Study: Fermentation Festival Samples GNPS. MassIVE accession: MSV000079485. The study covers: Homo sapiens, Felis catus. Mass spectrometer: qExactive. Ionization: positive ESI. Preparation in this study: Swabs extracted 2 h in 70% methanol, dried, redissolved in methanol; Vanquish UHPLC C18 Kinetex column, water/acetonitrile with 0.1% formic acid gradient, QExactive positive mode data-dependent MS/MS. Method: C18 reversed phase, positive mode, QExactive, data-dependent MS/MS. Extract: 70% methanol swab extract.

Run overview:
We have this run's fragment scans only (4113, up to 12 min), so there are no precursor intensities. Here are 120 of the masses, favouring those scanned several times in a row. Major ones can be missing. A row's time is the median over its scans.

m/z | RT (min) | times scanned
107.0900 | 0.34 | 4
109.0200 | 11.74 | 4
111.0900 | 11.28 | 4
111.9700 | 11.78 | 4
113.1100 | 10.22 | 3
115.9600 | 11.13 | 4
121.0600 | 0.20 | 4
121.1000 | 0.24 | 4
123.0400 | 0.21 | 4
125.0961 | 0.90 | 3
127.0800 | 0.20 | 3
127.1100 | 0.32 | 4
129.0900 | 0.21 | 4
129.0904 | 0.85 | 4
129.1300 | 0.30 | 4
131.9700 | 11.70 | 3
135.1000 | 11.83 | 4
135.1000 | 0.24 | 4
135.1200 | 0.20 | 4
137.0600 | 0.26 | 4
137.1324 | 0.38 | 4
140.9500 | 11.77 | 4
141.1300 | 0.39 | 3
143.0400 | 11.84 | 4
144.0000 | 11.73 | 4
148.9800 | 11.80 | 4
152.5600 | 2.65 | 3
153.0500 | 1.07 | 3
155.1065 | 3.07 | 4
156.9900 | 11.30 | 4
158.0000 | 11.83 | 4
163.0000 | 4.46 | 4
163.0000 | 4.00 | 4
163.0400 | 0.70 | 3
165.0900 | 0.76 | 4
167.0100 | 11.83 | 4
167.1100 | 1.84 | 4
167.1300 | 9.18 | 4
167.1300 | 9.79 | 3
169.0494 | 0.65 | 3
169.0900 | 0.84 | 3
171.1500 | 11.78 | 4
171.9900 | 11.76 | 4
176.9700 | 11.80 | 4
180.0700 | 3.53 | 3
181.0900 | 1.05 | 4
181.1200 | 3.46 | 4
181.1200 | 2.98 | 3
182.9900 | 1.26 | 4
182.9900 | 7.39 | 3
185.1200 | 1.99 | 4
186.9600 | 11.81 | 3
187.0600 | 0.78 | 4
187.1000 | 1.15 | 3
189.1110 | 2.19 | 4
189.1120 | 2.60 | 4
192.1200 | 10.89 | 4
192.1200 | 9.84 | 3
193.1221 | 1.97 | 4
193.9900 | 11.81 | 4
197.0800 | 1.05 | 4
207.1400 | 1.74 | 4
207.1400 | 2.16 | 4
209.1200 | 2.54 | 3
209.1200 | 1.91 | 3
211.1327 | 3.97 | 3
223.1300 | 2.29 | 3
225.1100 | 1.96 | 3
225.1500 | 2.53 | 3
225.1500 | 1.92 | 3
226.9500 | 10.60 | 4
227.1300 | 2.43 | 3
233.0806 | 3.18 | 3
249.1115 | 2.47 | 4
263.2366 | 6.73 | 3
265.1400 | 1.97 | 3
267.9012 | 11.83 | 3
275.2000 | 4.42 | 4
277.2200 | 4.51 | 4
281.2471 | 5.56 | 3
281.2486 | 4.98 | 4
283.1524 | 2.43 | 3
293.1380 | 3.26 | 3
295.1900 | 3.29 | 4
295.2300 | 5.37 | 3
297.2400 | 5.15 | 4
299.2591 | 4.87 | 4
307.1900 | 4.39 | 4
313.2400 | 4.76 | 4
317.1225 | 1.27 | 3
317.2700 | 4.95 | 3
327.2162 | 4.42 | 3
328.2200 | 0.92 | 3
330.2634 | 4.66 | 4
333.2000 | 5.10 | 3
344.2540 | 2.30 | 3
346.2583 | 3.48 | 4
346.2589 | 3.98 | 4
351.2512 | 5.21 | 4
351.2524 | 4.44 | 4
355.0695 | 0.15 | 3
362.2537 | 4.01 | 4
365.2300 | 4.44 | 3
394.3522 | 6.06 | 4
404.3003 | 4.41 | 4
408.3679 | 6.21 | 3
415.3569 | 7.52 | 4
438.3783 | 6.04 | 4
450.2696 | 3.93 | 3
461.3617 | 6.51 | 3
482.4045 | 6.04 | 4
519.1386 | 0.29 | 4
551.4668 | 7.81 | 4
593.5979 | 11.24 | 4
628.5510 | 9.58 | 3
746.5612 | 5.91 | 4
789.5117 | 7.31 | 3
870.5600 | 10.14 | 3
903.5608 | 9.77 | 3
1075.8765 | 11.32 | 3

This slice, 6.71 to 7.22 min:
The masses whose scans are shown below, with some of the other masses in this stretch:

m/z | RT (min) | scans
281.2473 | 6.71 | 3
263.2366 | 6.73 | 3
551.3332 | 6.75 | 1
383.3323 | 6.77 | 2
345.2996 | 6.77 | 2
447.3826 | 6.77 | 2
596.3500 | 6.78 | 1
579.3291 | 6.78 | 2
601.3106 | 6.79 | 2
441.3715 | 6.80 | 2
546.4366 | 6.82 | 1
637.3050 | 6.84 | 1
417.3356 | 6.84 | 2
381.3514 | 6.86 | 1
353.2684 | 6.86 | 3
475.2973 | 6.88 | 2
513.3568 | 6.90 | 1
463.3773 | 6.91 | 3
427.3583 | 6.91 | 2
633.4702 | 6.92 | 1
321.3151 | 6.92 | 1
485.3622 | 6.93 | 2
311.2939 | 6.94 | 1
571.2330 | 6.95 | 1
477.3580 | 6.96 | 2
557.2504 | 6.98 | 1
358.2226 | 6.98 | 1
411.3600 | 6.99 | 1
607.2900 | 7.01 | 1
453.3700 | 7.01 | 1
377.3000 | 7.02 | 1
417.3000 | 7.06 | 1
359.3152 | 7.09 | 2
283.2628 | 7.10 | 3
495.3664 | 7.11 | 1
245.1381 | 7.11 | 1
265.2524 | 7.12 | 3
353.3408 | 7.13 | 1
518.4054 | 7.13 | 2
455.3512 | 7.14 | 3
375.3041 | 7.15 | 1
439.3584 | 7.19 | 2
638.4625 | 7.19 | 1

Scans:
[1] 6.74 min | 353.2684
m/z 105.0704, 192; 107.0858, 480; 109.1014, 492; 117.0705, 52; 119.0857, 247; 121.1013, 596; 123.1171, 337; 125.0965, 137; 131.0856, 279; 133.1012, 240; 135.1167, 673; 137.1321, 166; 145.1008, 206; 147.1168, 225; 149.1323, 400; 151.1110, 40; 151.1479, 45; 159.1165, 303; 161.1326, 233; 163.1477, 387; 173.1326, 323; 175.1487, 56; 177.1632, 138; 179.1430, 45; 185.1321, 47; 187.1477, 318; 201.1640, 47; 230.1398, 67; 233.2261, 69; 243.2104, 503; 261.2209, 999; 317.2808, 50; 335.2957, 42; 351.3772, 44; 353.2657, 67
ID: C21H36O4, [M+H]+: MG 18:3 or an isomer (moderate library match). Double-bond position and branching are not determined. (monoacylglycerol).
Peak formulas, by exact mass: 353.2657 C21H37O4+ precursor | 261.2209 C18H29O+ (C3H8O3 lost) | 243.2104 C18H27+ | 233.2261 C17H29+ | 187.1477 C14H19+ | 179.1430 C12H19O+ | 177.1632 C13H21+ | 175.1487 C13H19+ | 173.1326 C13H17+ | 163.1477 C12H19+ | 161.1326 C12H17+ | 159.1165 C12H15+ | 151.1479 C11H19+ | 151.1110 C10H15O+ | 149.1323 C11H17+ | 147.1168 C11H15+ | 145.1008 C11H13+ | 137.1321 C10H17+ | 135.1167 C10H15+ | 133.1012 C10H13+ | 131.0856 C10H11+ | 123.1171 C9H15+ | 119.0857 C9H11+ | 117.0705 C9H9+ | 109.1014 C8H13+ | 107.0858 C8H11+ | 105.0704 C8H9+

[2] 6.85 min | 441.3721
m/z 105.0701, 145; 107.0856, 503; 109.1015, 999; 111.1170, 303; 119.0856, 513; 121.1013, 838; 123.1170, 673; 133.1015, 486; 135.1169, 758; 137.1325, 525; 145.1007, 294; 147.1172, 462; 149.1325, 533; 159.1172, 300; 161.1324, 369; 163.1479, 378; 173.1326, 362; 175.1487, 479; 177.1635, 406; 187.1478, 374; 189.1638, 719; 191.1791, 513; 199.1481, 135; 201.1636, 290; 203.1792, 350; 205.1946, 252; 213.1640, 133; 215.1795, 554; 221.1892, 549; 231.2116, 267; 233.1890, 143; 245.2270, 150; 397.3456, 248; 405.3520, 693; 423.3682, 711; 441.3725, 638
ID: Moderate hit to 22-Hydoxy-2-hopen-1-one, CC(C)(O)C1CCC2(C)C1CCC1(C)C2CCC2C3(C)C(=O)C=CC(C)(C)C3CCC21C; C30H48O2 as [M+H]+. The formula is firmer than the structure.
Peak formulas, by exact mass: 441.3725 C30H49O2+ precursor | 405.3520 C30H45+ (2 H2O lost) | 233.1890 C16H25O+ | 231.2116 C17H27+ | 215.1795 C16H23+ | 213.1640 C16H21+ | 203.1792 C15H23+ | 201.1636 C15H21+ | 199.1481 C15H19+ | 191.1791 C14H23+ | 189.1638 C14H21+ | 187.1478 C14H19+ | 177.1635 C13H21+ | 175.1487 C13H19+ | 173.1326 C13H17+ | 163.1479 C12H19+ | 161.1324 C12H17+ | 159.1172 C12H15+ | 149.1325 C11H17+ | 147.1172 C11H15+ | 145.1007 C11H13+ | 137.1325 C10H17+ | 135.1169 C10H15+ | 133.1015 C10H13+ | 123.1170 C9H15+ | 119.0856 C9H11+ | 109.1015 C8H13+ | 107.0856 C8H11+ | 105.0701 C8H9+

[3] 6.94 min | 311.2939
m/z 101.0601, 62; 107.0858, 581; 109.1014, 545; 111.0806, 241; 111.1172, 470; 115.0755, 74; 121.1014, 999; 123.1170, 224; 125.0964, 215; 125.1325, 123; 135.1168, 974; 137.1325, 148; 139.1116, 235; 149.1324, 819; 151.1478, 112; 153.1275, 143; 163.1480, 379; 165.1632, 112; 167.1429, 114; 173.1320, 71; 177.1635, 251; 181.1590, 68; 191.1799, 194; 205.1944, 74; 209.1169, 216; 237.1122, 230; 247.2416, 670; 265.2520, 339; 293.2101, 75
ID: C20H38O2, [M+H]+: FA 18:1 ethyl ester or an isomer (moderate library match). The chain is known only by its carbons and double bonds. Class: fatty acid ester.
Peak formulas, by exact mass: 265.2520 C18H33O+ (C2H6O lost) | 247.2416 C18H31+ | 181.1590 C12H21O+ | 167.1429 C11H19O+ | 165.1632 C12H21+ | 163.1480 C12H19+ | 153.1275 C10H17O+ | 151.1478 C11H19+ | 149.1324 C11H17+ | 139.1116 C9H15O+ | 137.1325 C10H17+ | 135.1168 C10H15+ | 125.1325 C9H17+ | 125.0964 C8H13O+ | 123.1170 C9H15+ | 115.0755 C6H11O2+ | 111.1172 C8H15+ | 111.0806 C7H11O+ | 109.1014 C8H13+ | 107.0858 C8H11+ | 101.0601 C5H9O2+

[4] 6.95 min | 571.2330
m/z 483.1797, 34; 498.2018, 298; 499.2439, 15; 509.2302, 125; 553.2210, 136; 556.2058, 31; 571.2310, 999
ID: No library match. Formula: undetermined.

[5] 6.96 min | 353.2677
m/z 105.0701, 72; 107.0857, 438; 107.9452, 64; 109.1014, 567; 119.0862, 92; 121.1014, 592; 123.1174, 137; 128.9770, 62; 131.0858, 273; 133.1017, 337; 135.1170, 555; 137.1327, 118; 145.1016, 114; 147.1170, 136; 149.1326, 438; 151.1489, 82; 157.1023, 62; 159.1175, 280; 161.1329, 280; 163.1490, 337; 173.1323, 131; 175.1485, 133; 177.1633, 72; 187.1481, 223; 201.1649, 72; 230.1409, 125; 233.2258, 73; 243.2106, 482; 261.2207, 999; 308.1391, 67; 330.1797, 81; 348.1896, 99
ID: Level 3: C21H36O4 | [M+H]+ | MG 18:3 or isomer. Belongs to monoacylglycerol.
Peak formulas, by exact mass: 261.2207 C18H29O+ (C3H8O3 lost) | 243.2106 C18H27+ | 233.2258 C17H29+ | 187.1481 C14H19+ | 177.1633 C13H21+ | 175.1485 C13H19+ | 173.1323 C13H17+ | 163.1490 C12H19+ | 161.1329 C12H17+ | 159.1175 C12H15+ | 151.1489 C11H19+ | 149.1326 C11H17+ | 147.1170 C11H15+ | 145.1016 C11H13+ | 137.1327 C10H17+ | 135.1170 C10H15+ | 133.1017 C10H13+ | 131.0858 C10H11+ | 123.1174 C9H15+ | 119.0862 C9H11+ | 109.1014 C8H13+ | 107.0857 C8H11+ | 105.0701 C8H9+

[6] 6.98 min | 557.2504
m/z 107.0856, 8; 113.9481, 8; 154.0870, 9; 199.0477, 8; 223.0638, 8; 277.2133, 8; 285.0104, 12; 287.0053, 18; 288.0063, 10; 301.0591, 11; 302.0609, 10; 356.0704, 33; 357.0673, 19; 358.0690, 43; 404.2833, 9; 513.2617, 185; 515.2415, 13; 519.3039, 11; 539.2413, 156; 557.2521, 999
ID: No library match. Formula: undetermined.

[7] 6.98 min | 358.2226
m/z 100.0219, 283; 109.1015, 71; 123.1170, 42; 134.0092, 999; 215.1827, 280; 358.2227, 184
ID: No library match. Formula: undetermined. Fragments with one fitting formula: 109.1015 C8H13+.

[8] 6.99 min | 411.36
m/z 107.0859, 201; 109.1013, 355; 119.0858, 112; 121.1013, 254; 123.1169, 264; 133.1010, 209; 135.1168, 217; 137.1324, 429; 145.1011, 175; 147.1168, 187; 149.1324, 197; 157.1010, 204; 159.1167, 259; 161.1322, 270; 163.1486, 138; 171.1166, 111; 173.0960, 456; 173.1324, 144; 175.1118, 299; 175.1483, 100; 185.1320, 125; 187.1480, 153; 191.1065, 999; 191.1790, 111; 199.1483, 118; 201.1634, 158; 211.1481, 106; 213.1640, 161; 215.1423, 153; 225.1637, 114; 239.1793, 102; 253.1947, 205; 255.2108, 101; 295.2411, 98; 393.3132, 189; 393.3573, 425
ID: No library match. Formula: undetermined. Fragments with one fitting formula: 173.1324 C13H17+, 171.1166 C13H15+, 163.1486 C12H19+, 161.1322 C12H17+, 159.1167 C12H15+, 157.1010 C12H13+, 149.1324 C11H17+, 147.1168 C11H15+, 145.1011 C11H13+, 137.1324 C10H17+, 135.1168 C10H15+, 133.1010 C10H13+, 123.1169 C9H15+, 119.0858 C9H11+, 109.1013 C8H13+, 107.0859 C8H11+.

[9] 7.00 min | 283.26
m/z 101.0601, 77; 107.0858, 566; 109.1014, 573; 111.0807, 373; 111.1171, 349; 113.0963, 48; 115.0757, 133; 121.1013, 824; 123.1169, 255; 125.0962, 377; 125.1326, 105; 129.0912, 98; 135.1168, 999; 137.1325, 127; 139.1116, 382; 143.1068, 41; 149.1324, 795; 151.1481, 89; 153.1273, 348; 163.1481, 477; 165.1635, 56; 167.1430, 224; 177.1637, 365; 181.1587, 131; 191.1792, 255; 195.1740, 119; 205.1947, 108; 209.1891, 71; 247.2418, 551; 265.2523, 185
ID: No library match. Formula: undetermined.

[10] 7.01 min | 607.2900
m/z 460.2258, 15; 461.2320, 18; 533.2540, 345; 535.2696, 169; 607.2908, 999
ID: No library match. Formula: undetermined.

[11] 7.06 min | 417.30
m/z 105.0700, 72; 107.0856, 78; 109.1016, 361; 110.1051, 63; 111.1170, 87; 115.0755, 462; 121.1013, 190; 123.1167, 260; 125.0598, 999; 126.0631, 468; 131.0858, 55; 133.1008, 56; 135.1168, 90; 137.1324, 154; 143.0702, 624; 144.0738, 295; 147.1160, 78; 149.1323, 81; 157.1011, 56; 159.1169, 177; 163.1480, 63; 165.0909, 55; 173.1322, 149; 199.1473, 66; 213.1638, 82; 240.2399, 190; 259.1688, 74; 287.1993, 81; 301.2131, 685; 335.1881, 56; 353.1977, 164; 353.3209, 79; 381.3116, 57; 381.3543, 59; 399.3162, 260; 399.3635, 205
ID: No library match. Formula: undetermined. Fragments with one fitting formula: 173.1322 C13H17+, 163.1480 C12H19+, 159.1169 C12H15+, 157.1011 C12H13+, 149.1323 C11H17+, 143.0702 C7H11O3+, 137.1324 C10H17+, 135.1168 C10H15+, 133.1008 C10H13+, 131.0858 C10H11+, 125.0598 C7H9O2+, 123.1167 C9H15+, 115.0755 C6H11O2+, 111.1170 C8H15+, 109.1016 C8H13+, 107.0856 C8H11+, 105.0700 C8H9+.

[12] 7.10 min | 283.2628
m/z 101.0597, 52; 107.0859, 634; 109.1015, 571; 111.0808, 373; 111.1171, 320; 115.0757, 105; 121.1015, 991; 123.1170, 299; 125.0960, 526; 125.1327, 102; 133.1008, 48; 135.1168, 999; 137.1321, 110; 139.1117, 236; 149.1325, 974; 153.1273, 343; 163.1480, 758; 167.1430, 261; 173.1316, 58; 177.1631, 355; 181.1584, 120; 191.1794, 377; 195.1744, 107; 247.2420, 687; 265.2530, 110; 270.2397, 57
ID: Tentative: FA 18:1 (C18H34O2, [M+H]+). Compound class: fatty acid.
Peak formulas, by exact mass: 265.2530 C18H33O+ (H2O lost) | 247.2420 C18H31+ (2 H2O lost) | 195.1744 C13H23O+ (C5H12O lost) | 181.1584 C12H21O+ | 167.1430 C11H19O+ | 153.1273 C10H17O+ | 149.1325 C11H17+ | 139.1117 C9H15O+ | 137.1321 C10H17+ | 135.1168 C10H15+ | 125.1327 C9H17+ | 125.0960 C8H13O+ | 123.1170 C9H15+ | 115.0757 C6H11O2+ | 111.1171 C8H15+ | 111.0808 C7H11O+ | 109.1015 C8H13+ | 107.0859 C8H11+

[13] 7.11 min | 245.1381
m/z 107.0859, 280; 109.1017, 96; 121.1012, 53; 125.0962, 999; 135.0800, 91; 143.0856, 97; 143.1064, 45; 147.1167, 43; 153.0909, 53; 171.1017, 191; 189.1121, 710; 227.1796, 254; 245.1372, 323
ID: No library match. Formula: undetermined. Fragments with one fitting formula: 171.1017 C9H15O3+, 125.0962 C8H13O+, 109.1017 C8H13+, 107.0859 C8H11+.

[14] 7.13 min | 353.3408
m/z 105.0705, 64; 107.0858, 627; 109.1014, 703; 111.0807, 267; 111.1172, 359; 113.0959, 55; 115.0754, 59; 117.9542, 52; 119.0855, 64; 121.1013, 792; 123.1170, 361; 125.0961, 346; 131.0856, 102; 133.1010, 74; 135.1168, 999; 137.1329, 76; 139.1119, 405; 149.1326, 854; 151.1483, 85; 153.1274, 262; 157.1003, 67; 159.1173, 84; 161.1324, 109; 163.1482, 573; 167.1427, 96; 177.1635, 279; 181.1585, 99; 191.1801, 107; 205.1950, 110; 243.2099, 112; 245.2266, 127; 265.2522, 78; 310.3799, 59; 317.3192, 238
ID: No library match. Formula: undetermined. Fragments with one fitting formula: 153.1274 C10H17O+, 151.1483 C11H19+, 149.1326 C11H17+, 139.1119 C9H15O+, 137.1329 C10H17+, 135.1168 C10H15+, 133.1010 C10H13+, 131.0856 C10H11+, 125.0961 C8H13O+, 123.1170 C9H15+, 119.0855 C9H11+, 115.0754 C6H11O2+, 113.0959 C7H13O+, 111.1172 C8H15+, 111.0807 C7H11O+, 109.1014 C8H13+, 107.0858 C8H11+.

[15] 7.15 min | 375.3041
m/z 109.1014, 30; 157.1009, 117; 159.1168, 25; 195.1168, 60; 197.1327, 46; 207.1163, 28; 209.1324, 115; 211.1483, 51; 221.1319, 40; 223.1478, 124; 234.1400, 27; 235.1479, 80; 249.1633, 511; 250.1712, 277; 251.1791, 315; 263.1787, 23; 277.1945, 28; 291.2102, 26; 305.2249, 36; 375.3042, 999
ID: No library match. Formula: undetermined. Fragments with one fitting formula: 157.1009 C12H13+, 109.1014 C8H13+.

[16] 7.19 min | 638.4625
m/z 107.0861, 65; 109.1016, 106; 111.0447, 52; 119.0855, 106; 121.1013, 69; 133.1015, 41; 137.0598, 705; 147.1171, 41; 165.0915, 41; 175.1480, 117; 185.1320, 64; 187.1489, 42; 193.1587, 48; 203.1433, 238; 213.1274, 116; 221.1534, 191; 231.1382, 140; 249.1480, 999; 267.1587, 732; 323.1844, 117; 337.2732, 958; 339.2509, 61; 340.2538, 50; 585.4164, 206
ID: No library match. Formula: undetermined. Fragments with one fitting formula: 137.0598 C8H9O2+, 119.0855 C9H11+, 111.0447 C6H7O2+, 109.1016 C8H13+, 107.0861 C8H11+.

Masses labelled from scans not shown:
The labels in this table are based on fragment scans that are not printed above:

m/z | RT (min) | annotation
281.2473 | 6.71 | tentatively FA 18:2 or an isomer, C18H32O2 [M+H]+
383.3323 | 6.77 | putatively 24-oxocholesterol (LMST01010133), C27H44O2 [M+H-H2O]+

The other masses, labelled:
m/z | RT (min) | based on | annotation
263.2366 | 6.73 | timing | probably [M+H-H2O]+ of the molecule that gives 281.2473 (tentatively FA 18:2 or an isomer)
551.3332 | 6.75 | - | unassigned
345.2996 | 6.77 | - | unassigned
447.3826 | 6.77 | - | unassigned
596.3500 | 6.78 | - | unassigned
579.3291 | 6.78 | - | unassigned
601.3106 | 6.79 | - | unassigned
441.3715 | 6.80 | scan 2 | tentatively 22-Hydoxy-2-hopen-1-one or an isomer, C30H48O2 [M+H]+
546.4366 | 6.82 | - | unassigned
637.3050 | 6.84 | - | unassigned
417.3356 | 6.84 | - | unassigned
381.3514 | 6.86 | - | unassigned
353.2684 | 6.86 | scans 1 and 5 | tentatively MG 18:3 or an isomer, C21H36O4 [M+H]+
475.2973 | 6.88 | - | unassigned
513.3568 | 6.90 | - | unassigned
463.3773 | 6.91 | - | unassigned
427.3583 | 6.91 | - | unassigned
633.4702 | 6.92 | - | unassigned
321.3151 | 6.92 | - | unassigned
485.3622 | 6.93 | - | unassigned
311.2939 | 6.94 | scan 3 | tentatively FA 18:1 ethyl ester or an isomer, C20H38O2 [M+H]+
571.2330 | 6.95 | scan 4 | unassigned
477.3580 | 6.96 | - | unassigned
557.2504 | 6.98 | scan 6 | unassigned
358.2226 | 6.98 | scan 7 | unassigned
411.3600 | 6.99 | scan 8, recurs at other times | unassigned (perhaps background, or a peak's tail)
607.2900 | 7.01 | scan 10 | unassigned
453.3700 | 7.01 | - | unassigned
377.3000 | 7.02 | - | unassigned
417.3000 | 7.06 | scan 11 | unassigned
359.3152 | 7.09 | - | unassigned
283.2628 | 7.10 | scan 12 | tentatively FA 18:1 or an isomer, C18H34O2 [M+H]+
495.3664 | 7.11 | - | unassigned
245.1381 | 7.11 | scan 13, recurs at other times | unassigned (perhaps background, or a peak's tail)
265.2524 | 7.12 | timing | probably [M+H-H2O]+ of the molecule that gives 283.2628 (tentatively FA 18:1 or an isomer)
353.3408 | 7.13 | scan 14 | unassigned
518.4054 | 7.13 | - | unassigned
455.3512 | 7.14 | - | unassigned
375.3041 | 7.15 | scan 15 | unassigned
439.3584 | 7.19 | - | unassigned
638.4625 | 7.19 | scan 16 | unassigned

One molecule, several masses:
- At 6.71 min, 2 masses probably come from one molecule, tentatively FA 18:2 or an isomer (C18H32O2): 281.2473 [M+H]+ and 263.2366 [M+H-H2O]+.
- At 7.10 min, 2 masses probably come from one molecule, tentatively FA 18:1 or an isomer (C18H34O2): 283.2628 [M+H]+ and 265.2524 [M+H-H2O]+.